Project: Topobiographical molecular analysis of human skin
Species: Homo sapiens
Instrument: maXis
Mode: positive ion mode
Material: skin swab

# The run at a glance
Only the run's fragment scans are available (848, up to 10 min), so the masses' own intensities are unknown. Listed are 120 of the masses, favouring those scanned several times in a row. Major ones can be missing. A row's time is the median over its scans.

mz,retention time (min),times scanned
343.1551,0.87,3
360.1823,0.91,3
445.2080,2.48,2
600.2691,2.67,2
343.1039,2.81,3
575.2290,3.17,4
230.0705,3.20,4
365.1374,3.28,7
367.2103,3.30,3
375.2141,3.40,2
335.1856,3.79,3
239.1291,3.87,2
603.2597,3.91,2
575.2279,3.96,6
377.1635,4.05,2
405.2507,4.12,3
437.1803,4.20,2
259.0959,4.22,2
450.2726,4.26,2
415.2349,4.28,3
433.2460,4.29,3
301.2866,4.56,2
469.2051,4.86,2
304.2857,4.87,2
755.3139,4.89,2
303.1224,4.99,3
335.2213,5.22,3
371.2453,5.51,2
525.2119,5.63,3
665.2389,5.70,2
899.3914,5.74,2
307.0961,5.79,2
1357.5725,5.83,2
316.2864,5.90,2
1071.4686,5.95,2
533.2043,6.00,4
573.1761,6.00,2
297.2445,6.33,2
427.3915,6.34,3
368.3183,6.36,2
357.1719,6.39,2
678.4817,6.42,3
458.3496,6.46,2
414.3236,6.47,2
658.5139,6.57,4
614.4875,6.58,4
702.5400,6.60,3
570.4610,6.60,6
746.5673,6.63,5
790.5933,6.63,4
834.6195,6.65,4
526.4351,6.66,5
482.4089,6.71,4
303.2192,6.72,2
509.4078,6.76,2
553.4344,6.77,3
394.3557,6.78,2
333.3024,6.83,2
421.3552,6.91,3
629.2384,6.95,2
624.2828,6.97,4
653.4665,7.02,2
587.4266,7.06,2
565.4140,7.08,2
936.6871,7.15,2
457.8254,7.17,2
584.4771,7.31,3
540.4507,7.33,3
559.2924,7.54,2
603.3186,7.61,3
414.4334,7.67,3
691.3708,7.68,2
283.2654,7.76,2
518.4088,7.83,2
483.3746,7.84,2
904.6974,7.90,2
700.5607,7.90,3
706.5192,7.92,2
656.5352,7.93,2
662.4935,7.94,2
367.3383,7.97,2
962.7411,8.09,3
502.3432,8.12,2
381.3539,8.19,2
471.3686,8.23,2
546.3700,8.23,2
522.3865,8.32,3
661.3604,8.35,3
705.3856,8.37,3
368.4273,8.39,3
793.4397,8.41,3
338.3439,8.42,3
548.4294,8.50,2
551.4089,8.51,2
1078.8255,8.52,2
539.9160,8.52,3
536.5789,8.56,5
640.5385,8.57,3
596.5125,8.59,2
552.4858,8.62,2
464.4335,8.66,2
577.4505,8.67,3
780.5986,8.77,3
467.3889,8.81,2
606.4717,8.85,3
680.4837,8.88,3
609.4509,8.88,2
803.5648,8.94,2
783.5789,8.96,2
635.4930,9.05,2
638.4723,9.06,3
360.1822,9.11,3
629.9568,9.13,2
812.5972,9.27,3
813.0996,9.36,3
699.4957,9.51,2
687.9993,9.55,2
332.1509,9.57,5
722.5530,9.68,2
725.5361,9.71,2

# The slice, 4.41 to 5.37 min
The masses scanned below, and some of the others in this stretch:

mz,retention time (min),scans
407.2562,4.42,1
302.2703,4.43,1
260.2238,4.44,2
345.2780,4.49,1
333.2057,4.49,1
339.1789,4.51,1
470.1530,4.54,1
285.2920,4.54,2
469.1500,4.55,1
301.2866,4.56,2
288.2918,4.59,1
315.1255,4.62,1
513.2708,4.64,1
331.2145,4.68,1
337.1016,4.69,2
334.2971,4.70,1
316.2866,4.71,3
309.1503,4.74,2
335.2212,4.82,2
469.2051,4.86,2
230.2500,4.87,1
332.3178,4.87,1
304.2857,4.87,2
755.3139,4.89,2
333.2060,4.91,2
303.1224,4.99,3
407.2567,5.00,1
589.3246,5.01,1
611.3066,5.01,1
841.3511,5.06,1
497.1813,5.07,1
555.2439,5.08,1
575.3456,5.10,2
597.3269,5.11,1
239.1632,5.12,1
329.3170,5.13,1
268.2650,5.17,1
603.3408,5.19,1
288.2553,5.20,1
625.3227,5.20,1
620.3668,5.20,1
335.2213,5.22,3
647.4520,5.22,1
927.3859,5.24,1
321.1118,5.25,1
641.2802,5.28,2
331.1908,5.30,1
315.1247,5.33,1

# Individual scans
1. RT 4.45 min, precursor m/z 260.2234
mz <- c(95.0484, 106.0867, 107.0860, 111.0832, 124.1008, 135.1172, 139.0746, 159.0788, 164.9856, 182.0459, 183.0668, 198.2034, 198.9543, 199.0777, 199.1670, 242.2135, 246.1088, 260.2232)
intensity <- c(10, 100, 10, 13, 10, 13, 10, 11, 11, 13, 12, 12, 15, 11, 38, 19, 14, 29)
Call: Tentatively N,N-bis(2-hydroxyethyl)decanamide, CCCCCCCCCC(=O)N(CCO)CCO (C14H29NO3, [M+H]+). A better scan would help confirm this.
Peak formulas, by exact mass: 260.2232 = C14H30NO3+ precursor | 199.1670 = C12H23O2+ loss of C2H7NO | 139.0746 = C8H11O2+ | 135.1172 = C10H15+ | 107.0860 = C8H11+ | 106.0867 = C4H12NO2+ | 95.0484 = C6H7O+
Structure candidates for C14H29NO3 [M+H]+, most likely first: N,N-bis(2-hydroxyethyl)decanamide, CCCCCCCCCC(=O)N(CCO)CCO 57% | not listed 43%

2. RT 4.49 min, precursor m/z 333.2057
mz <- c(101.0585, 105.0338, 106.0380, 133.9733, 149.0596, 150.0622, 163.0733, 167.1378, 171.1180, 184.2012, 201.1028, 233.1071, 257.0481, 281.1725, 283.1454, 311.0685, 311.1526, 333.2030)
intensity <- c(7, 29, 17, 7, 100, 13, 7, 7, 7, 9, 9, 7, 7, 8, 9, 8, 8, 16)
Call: Ion formula probably C20H29O4+.
Peak formulas, by exact mass: 333.2030 = C20H29O4+ precursor | 281.1725 = C16H25O4+ loss of C4H4 | 163.0733 = C10H11O2+ | 149.0596 = C9H9O2+ | 105.0338 = C7H5O+ | 101.0585 = C5H9O2+

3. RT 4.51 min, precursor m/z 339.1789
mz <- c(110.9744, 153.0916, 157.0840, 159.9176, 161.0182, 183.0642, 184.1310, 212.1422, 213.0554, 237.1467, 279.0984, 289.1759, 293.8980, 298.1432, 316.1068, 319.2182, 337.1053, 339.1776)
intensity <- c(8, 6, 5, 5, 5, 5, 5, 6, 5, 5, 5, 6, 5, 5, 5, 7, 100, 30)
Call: Ion formula C16H28NaO6+; adduct and structure open. This ion alone may not settle the call. Some main peaks are unassigned, so the spectrum may be mixed.

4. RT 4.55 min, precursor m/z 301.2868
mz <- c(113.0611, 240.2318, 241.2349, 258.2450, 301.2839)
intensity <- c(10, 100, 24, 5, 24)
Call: [M+H]+ of C17H36N2O2; a weak lead is lauramidopropyl dimethylamine oxide, CCCCCCCCCCCC(=O)NCCC[N+](C)(C)[O-] or something close to it.
Peak formulas, by exact mass: 301.2839 = C17H37N2O2+ precursor | 240.2318 = C15H30NO+ loss of C2H7NO

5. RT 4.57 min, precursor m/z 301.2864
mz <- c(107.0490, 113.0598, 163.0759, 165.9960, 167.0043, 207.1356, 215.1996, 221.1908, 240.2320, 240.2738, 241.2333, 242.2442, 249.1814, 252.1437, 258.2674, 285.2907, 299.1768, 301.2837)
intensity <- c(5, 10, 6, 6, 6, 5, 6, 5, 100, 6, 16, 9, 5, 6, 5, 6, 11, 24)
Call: Likely formula C17H36N2O2 ([M+H]+, ion C17H37N2O2+). A better scan would help confirm this.
Peak formulas, by exact mass: 301.2837 = C17H37N2O2+ precursor | 242.2442 = C15H32NO+ loss of C2H5NO | 240.2320 = C15H30NO+ loss of C2H7NO | 215.1996 = C13H27O2+ loss of C4H10N2 | 113.0598 = C6H9O2+ | 107.0490 = C7H7O+
Structure candidates for C17H36N2O2 [M+H]+, most likely first: lauramidopropyl dimethylamine oxide, CCCCCCCCCCCC(=O)NCCC[N+](C)(C)[O-] 40% | not listed 60%

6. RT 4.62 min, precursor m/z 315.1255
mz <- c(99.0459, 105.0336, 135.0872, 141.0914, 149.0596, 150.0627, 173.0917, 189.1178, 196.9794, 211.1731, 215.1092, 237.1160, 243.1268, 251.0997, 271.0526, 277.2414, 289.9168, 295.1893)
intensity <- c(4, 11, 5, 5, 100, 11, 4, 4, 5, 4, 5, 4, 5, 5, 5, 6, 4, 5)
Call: Likely Diethylene glycol dibenzoate, O=C(OCCOCCOC(=O)c1ccccc1)c1ccccc1 (C18H18O5, [M+H]+).
Peak formulas, by exact mass: 149.0596 = C9H9O2+ (piece *CCOC(=O)c1ccccc1) | 141.0914 = C8H13O2+ | 105.0336 = C7H5O+ benzoyl
Structure candidates for C18H18O5 [M+H]+, most likely first: Diethylene glycol dibenzoate, O=C(OCCOCCOC(=O)c1ccccc1)c1ccccc1 81% | not listed 19%

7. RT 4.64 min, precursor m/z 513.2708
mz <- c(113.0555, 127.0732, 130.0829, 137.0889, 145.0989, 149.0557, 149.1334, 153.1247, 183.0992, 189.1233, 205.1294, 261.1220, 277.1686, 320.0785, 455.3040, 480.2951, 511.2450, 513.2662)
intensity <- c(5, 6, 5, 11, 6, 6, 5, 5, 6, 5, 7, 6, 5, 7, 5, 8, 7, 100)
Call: Ion formula probably C24H42NaO10+. This ion alone may not settle the call.

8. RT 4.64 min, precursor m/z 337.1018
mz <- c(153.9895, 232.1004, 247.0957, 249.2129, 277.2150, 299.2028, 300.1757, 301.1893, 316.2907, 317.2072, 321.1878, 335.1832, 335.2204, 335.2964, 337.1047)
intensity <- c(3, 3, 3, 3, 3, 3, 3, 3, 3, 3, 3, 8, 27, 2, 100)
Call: Ion formula probably C18H18NaO5+. This ion alone may not settle the call.

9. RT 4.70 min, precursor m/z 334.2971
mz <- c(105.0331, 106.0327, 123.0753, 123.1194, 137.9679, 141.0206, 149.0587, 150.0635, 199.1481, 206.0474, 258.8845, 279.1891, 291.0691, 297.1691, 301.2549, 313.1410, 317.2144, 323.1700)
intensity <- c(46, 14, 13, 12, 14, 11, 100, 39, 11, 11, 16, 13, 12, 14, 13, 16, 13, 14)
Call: Ion formula probably C18H40NO4+. This ion alone may not settle the call.

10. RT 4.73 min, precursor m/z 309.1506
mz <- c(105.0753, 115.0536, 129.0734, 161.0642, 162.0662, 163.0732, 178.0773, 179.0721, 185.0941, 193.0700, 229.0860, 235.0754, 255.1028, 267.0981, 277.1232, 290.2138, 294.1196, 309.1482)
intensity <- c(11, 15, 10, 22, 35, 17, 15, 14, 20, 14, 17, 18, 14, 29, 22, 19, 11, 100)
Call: Ion formula probably C20H21O3+. A better scan would help confirm this.

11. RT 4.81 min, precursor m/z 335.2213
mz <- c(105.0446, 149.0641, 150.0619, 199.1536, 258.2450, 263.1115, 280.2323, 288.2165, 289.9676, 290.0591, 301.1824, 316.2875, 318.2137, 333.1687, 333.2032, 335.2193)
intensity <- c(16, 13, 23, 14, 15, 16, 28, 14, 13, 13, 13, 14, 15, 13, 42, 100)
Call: Ion formula probably C20H31O4+. A better scan would help confirm this.

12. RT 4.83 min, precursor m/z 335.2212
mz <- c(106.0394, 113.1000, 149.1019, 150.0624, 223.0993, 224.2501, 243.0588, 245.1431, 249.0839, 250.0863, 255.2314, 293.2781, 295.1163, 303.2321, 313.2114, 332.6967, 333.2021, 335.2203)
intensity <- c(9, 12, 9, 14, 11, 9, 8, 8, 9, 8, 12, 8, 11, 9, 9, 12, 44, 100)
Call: Ion formula probably C20H31O4+. A better scan would help confirm this.

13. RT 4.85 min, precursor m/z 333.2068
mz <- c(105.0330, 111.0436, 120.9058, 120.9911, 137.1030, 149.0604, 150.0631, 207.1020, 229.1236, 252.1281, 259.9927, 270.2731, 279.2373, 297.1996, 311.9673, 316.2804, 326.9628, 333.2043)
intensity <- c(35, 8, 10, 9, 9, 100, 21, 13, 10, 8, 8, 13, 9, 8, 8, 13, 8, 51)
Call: Ion formula probably C20H29O4+.
Peak formulas, by exact mass: 333.2043 = C20H29O4+ precursor | 229.1236 = C15H17O2+ | 207.1020 = C12H15O3+ | 149.0604 = C9H9O2+ | 111.0436 = C6H7O2+ | 105.0330 = C7H5O+

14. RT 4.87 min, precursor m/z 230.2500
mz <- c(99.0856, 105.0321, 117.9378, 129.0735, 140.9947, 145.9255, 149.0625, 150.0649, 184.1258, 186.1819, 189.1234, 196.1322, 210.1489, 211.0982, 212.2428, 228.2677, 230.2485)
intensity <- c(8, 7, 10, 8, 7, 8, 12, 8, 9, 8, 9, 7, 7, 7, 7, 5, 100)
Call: Ion formula probably C14H32NO+. A better scan would help confirm this.

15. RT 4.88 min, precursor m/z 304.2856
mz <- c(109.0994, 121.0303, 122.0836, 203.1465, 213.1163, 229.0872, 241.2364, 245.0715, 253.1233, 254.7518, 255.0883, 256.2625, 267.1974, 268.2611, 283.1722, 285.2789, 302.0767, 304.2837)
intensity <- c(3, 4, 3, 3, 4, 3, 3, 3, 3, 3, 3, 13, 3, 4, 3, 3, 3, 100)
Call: Ion formula probably C17H38NO3+. A better scan would help confirm this.

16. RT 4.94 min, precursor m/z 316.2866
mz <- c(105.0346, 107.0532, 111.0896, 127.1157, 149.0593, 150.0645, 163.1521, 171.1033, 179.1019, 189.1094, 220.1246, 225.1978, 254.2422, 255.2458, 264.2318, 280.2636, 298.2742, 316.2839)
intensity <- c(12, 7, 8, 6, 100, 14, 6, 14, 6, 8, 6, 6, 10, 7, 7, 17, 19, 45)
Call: Ion formula probably C18H38NO3+.

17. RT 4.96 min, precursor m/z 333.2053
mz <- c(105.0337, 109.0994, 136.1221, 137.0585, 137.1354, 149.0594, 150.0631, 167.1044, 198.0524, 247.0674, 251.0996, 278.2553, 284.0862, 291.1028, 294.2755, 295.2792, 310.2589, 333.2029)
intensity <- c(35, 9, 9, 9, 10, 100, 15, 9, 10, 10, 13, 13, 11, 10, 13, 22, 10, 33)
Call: Ion formula probably C20H29O4+.
Peak formulas, by exact mass: 333.2029 = C20H29O4+ precursor | 167.1044 = C10H15O2+ | 149.0594 = C9H9O2+ | 137.0585 = C8H9O2+ | 109.0994 = C8H13+ | 105.0337 = C7H5O+

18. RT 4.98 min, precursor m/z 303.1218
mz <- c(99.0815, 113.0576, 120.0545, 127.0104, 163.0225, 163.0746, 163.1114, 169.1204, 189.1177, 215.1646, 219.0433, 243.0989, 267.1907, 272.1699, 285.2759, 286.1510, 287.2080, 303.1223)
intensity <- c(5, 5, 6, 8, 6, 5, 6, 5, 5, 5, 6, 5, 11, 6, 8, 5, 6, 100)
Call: Ion formula probably C15H20NaO5+. This ion alone may not settle the call.

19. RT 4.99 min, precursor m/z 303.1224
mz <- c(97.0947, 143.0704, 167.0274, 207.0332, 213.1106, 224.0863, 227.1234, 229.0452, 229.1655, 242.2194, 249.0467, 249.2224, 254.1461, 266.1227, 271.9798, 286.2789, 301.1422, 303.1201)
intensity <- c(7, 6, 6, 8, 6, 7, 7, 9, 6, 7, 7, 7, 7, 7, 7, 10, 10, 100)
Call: Ion formula probably C15H20NaO5+. This ion alone may not settle the call.

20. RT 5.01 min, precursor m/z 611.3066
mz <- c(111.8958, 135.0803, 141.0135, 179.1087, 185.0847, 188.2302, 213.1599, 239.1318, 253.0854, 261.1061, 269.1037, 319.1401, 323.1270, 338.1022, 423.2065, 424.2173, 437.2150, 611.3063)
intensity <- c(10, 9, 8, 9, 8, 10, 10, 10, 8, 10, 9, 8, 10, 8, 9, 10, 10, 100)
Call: Ion formula probably C29H48NaO12+.
Peak formulas, by exact mass: 611.3063 = C29H48NaO12+ precursor | 319.1401 = C14H23O8+ | 261.1061 = C13H18NaO4+ | 253.0854 = C16H13O3+ | 141.0135 = C4H6NaO4+ | 135.0803 = C9H11O+

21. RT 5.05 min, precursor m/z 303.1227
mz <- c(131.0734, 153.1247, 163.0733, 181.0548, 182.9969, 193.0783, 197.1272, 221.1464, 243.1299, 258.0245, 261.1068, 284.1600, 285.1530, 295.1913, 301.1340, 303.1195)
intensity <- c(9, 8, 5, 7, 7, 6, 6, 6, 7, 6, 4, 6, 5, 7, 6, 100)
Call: Ion formula probably C15H20NaO5+. This ion alone may not settle the call.

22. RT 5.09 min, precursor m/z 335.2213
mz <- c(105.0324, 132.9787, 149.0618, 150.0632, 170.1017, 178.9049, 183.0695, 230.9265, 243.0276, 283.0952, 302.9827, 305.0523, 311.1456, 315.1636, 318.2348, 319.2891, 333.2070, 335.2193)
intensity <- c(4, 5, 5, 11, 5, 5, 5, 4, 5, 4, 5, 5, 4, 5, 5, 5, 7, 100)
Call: Ion formula probably C20H31O4+. A better scan would help confirm this.

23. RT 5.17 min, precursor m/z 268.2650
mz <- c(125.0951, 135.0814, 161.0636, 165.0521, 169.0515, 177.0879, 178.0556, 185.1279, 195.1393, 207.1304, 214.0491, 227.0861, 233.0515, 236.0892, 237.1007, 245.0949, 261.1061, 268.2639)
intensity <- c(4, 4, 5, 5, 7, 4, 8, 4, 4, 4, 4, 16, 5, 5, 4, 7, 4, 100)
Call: Ion formula probably C17H34NO+. A better scan would help confirm this.

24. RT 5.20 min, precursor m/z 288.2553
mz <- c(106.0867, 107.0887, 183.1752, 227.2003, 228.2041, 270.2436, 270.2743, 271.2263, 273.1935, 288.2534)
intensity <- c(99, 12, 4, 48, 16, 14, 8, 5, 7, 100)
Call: [M+H]+ of C16H33NO3; a weak lead is Lauryl diethanolamide, CCCCCCCCCCCC(=O)N(CCO)CCO or something close to it. Likely class: Fatty Acyls.
Peak formulas, by exact mass: 288.2534 = C16H34NO3+ precursor | 271.2263 = C16H31O3+ loss of NH3 | 270.2436 = C16H32NO2+ loss of H2O | 227.2003 = C14H27O2+ loss of C2H7NO | 183.1752 = C12H23O+ | 106.0867 = C4H12NO2+

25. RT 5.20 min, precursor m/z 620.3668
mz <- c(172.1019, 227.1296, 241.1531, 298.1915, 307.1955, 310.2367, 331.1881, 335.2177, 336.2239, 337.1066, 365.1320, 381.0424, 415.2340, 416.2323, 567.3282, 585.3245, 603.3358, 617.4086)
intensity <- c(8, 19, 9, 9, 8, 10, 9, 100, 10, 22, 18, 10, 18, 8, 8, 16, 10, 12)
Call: Ion formula probably C30H54NO12+.
Peak formulas, by exact mass: 603.3358 = C30H51O12+ loss of NH3 | 585.3245 = C30H49O11+ loss of H2O + NH3 | 567.3282 = C27H51O12+ loss of C3H3N | 415.2340 = C21H35O8+ | 337.1066 = C20H17O5+ | 335.2177 = C20H31O4+ | 331.1881 = C20H27O4+ | 310.2367 = C18H32NO3+

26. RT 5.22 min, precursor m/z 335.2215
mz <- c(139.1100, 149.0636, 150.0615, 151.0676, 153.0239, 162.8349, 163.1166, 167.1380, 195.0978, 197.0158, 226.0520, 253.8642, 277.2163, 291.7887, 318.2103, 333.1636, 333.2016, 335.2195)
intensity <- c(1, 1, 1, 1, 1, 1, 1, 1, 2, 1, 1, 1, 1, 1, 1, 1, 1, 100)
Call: Ion formula probably C20H31O4+. A better scan would help confirm this.

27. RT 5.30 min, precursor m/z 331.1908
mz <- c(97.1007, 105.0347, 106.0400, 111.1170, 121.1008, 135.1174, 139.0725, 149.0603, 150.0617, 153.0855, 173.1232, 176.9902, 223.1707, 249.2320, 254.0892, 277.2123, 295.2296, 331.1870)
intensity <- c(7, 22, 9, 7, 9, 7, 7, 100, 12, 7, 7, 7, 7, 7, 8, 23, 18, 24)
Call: Ion formula probably C20H27O4+.
Peak formulas, by exact mass: 331.1870 = C20H27O4+ precursor | 223.1707 = C14H23O2+ | 149.0603 = C9H9O2+ | 135.1174 = C10H15+ | 121.1008 = C9H13+ | 111.1170 = C8H15+ | 105.0347 = C7H5O+ | 97.1007 = C7H13+

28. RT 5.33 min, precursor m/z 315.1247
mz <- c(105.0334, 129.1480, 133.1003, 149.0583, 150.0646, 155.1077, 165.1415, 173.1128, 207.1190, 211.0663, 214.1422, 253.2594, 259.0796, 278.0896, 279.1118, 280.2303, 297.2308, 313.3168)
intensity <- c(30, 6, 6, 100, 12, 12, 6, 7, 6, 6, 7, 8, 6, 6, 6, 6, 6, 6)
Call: Tentatively Diethylene glycol dibenzoate, O=C(OCCOCCOC(=O)c1ccccc1)c1ccccc1 (C18H18O5, [M+H]+).
Peak formulas, by exact mass: 149.0583 = C9H9O2+ | 133.1003 = C10H13+ | 105.0334 = C7H5O+
Structure candidates for C18H18O5 [M+H]+, most likely first: Diethylene glycol dibenzoate, O=C(OCCOCCOC(=O)c1ccccc1)c1ccccc1 60% | not listed 40%

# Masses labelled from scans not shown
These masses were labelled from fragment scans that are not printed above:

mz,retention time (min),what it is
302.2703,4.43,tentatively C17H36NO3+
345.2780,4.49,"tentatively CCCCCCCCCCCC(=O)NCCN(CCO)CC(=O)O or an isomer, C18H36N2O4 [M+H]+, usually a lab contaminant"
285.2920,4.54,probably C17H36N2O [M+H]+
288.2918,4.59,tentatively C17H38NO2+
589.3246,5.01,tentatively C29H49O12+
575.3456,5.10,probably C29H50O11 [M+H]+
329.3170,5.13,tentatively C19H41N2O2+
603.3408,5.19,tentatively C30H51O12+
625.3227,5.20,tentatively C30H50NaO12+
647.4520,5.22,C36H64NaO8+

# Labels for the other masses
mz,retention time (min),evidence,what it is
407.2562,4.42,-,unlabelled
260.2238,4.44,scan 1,"tentatively N,N-bis(2-hydroxyethyl)decanamide, C14H29NO3 [M+H]+, usually a lab contaminant"
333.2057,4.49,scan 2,tentatively C20H29O4+
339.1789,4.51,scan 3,probably C16H28NaO6+ (the spectrum may be mixed)
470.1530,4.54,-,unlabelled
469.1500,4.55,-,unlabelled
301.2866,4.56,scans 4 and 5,"tentatively lauramidopropyl dimethylamine oxide or an isomer, C17H36N2O2 [M+H]+, usually a lab contaminant"
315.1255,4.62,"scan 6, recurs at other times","likely Diethylene glycol dibenzoate, C18H18O5 [M+H]+, usually a lab contaminant (perhaps background, or a peak's tail)"
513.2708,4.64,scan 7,tentatively C24H42NaO10+
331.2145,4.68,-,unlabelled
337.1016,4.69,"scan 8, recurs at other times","tentatively C18H18NaO5+ (perhaps background, or a peak's tail)"
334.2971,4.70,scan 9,tentatively C18H40NO4+
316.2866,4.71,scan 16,tentatively C18H38NO3+
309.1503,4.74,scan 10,tentatively C20H21O3+
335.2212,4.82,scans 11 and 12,tentatively C20H31O4+
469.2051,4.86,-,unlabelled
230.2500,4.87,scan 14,tentatively C14H32NO+
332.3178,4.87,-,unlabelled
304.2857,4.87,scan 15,tentatively C17H38NO3+
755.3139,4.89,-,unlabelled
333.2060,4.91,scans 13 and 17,tentatively C20H29O4+
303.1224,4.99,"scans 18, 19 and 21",tentatively C15H20NaO5+
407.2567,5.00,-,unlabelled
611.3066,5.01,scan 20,tentatively C29H48NaO12+
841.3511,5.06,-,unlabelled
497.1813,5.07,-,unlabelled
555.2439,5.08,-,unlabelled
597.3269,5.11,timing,probably [M+Na]+ of the molecule that gives 575.3456 (C29H50O11)
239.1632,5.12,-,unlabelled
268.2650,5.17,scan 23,tentatively C17H34NO+
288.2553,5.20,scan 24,"tentatively Lauryl diethanolamide or an isomer, C16H33NO3 [M+H]+, usually a lab contaminant"
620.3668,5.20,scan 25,tentatively C30H54NO12+
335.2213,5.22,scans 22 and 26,tentatively C20H31O4+
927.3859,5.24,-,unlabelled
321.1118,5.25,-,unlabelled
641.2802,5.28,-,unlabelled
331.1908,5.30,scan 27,tentatively C20H27O4+
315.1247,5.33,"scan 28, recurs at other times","tentatively Diethylene glycol dibenzoate, C18H18O5 [M+H]+, usually a lab contaminant (perhaps background, or a peak's tail)"

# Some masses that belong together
- At 5.10 min, 2 masses probably come from one molecule, C29H50O11: 575.3456 [M+H]+ and 597.3269 [M+Na]+.